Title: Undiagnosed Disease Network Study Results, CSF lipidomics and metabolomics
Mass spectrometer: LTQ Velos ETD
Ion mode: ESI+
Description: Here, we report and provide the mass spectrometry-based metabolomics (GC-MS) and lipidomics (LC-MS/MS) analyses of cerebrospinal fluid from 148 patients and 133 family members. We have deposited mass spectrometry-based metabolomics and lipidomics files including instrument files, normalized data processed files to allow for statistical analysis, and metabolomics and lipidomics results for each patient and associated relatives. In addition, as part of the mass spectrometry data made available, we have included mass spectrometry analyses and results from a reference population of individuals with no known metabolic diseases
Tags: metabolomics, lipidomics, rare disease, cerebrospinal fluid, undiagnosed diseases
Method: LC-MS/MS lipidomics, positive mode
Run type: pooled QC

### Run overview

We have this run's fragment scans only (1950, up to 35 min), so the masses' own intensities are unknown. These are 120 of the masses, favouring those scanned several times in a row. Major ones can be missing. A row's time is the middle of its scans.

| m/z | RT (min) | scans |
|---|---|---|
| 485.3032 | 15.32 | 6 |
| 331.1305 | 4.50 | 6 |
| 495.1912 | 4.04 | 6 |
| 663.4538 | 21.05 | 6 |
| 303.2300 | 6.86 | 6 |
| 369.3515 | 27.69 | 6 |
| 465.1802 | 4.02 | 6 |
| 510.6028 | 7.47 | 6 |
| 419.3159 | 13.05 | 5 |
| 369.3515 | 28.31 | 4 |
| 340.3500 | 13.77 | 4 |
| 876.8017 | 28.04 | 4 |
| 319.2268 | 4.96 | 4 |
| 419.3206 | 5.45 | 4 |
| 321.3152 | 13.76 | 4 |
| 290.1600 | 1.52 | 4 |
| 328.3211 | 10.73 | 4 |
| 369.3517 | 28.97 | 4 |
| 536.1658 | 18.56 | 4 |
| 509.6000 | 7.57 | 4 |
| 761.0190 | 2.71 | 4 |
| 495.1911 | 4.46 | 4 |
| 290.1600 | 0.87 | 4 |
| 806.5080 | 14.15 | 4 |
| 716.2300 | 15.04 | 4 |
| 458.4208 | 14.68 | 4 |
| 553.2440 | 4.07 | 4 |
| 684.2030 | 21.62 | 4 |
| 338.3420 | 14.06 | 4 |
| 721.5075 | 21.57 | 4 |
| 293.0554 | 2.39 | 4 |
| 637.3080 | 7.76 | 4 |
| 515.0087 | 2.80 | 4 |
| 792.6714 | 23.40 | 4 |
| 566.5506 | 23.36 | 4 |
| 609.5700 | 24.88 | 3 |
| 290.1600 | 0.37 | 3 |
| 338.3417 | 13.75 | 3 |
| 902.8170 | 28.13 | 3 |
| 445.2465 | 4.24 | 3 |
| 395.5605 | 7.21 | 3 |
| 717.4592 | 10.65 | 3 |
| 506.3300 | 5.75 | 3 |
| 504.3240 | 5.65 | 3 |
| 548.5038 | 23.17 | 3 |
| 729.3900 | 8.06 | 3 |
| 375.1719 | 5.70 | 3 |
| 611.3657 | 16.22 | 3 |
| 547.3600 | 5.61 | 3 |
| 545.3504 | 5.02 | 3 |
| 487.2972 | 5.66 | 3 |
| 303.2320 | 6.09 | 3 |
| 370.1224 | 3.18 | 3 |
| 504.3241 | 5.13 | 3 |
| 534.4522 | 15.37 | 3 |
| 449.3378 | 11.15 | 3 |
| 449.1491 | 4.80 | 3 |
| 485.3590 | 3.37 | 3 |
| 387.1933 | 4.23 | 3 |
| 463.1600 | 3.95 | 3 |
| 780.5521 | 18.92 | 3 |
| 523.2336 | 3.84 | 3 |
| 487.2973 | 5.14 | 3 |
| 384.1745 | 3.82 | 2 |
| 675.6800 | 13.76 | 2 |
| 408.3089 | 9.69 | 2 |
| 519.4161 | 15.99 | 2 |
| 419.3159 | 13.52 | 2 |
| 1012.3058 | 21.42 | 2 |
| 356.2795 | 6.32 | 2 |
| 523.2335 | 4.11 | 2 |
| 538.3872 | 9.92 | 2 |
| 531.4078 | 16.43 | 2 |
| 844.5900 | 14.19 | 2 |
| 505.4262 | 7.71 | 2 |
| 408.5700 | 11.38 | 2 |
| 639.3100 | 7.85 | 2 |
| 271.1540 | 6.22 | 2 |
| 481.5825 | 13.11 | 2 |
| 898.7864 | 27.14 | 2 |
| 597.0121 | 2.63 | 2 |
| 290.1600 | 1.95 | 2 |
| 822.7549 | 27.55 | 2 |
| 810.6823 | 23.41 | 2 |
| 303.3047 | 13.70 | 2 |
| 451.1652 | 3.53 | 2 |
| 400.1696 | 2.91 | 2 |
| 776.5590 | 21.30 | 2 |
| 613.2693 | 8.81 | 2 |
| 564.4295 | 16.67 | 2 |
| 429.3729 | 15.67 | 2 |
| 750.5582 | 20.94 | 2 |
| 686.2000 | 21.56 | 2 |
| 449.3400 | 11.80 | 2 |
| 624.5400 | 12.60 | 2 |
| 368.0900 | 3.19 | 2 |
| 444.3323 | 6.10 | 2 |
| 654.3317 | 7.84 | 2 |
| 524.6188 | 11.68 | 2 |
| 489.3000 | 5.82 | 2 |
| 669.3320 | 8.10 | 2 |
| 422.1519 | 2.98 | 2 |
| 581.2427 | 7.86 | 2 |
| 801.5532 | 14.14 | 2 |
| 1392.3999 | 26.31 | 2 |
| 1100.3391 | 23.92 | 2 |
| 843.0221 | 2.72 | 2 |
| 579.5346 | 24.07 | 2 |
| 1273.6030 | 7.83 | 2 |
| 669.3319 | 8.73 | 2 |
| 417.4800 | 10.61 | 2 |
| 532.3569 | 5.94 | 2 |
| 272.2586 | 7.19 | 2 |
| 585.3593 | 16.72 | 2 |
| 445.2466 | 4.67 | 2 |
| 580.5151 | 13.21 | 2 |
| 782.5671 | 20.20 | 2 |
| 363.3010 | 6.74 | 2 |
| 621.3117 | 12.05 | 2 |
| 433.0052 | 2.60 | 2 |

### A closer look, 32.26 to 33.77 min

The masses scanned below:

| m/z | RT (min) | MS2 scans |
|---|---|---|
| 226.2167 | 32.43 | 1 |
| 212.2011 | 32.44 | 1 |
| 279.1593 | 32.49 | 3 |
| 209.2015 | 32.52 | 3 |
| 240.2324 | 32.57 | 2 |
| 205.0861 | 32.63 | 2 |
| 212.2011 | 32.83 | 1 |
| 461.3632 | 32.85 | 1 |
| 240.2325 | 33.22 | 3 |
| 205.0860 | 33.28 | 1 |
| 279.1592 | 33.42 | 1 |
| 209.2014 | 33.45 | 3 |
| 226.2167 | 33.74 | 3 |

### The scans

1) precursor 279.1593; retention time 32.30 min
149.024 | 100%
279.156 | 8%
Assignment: C16H23O4+; most likely C16H22O4 as [M+H]+. No structure assigned. Estimated probability 0.78. Likely class: Benzene and substituted derivatives.
Chance of each structure for C16H22O4 [M+H]+:
  Dibutyl phthalate, CCCCOC(=O)c1ccccc1C(=O)OCCCC, p=0.30
  Octyl hydrogen phthalate, CCCCCCCCOC(=O)c1ccccc1C(=O)O, p=0.07
  Diisobutyl phthalate, CC(C)COC(=O)c1ccccc1C(=O)OCC(C)C, p=0.07
  not listed, p=0.56
Assigned peaks:
  149.024 = C8H5O3+

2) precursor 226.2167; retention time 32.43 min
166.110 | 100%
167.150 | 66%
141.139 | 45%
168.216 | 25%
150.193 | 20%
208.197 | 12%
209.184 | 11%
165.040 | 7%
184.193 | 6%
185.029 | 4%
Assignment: Tentative composition C14H28NO+. This scan alone may not settle the call.

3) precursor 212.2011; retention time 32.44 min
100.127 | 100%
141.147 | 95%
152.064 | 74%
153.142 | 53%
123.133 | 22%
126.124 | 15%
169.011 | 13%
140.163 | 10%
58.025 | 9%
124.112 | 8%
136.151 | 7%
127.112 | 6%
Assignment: Tentative composition C13H26NO+.

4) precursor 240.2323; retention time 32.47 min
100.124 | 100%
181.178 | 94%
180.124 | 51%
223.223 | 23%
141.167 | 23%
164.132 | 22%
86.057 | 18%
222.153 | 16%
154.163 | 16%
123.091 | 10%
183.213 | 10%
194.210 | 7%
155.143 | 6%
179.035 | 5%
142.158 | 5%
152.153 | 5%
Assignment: Tentative composition C15H30NO+.

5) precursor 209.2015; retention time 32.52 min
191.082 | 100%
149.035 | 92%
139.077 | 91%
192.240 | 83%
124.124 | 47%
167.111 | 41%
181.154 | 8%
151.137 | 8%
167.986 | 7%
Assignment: Tentative composition C13H25N2+. This scan alone may not settle the call.

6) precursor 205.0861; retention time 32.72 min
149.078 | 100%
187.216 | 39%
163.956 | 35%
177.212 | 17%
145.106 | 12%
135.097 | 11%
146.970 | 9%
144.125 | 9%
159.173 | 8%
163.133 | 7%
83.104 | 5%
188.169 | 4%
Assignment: Tentative composition C12H13O3+. This scan alone may not settle the call. Much of the strong signal is not assigned to this ion.

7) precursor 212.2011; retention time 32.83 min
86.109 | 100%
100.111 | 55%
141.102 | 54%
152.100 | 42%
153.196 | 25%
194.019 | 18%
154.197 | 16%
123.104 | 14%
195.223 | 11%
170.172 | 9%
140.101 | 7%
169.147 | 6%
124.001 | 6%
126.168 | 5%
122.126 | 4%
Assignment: Tentative composition C13H26NO+.

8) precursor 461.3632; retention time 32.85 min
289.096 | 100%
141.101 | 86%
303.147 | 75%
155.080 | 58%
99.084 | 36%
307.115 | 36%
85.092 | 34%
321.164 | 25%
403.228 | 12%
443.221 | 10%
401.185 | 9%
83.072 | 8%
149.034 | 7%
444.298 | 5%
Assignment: Tentative composition C29H49O4+. This scan alone may not settle the call. Much of the strong signal is not assigned to this ion.

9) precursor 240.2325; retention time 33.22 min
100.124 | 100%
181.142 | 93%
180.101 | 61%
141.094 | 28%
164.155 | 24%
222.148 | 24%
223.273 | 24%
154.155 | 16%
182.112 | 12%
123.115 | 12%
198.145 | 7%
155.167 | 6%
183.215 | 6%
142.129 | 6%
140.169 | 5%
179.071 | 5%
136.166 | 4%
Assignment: Tentative composition C15H30NO+.

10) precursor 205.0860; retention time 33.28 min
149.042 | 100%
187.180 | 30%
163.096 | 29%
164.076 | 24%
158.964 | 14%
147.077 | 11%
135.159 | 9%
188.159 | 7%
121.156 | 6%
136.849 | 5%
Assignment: Tentative composition C12H13O3+. This scan alone may not settle the call. Much of the strong signal is not assigned to this ion.

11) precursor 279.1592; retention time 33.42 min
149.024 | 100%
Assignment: C16H23O4+; most likely C16H22O4 as [M+H]+. No structure assigned. Estimated probability 0.90. Likely class: Benzene and substituted derivatives.
Assigned peaks:
  149.024 = C8H5O3+

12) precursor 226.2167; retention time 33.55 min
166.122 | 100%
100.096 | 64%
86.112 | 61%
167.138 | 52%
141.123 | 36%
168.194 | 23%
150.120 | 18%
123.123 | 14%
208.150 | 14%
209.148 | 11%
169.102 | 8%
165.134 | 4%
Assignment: Tentative composition C14H28NO+. This scan alone may not settle the call. Much of the strong signal is not assigned to this ion.

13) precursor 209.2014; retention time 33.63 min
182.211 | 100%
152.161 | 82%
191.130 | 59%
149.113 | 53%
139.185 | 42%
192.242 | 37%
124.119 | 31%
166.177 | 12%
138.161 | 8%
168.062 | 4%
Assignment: Tentative composition C13H25N2+. This scan alone may not settle the call.

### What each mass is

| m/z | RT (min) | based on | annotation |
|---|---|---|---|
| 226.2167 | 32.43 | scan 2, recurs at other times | tentatively C14H28NO+ (perhaps background, or a peak's tail) |
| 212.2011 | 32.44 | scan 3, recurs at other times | tentatively C13H26NO+ (perhaps background, or a peak's tail) |
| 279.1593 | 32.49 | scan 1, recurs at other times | probably C16H22O4 [M+H]+ (perhaps background, or a peak's tail) |
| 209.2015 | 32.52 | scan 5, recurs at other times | tentatively C13H25N2+ (perhaps background, or a peak's tail) |
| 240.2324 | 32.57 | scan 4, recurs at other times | tentatively C15H30NO+ (perhaps background, or a peak's tail) |
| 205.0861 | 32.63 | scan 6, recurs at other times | tentatively C12H13O3+ (the spectrum may be mixed) (perhaps background, or a peak's tail) |
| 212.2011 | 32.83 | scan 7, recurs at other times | tentatively C13H26NO+ (perhaps background, or a peak's tail) |
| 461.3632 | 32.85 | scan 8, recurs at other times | tentatively C29H49O4+ (the spectrum may be mixed) (perhaps background, or a peak's tail) |
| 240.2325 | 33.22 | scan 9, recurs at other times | tentatively C15H30NO+ (perhaps background, or a peak's tail) |
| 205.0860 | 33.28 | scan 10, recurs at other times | tentatively C12H13O3+ (the spectrum may be mixed) (perhaps background, or a peak's tail) |
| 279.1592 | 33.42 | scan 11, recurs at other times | probably C16H22O4 [M+H]+ (perhaps background, or a peak's tail) |
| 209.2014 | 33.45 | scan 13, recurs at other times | tentatively C13H25N2+ (perhaps background, or a peak's tail) |
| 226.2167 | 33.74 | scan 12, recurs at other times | tentatively C14H28NO+ (the spectrum may be mixed) (perhaps background, or a peak's tail) |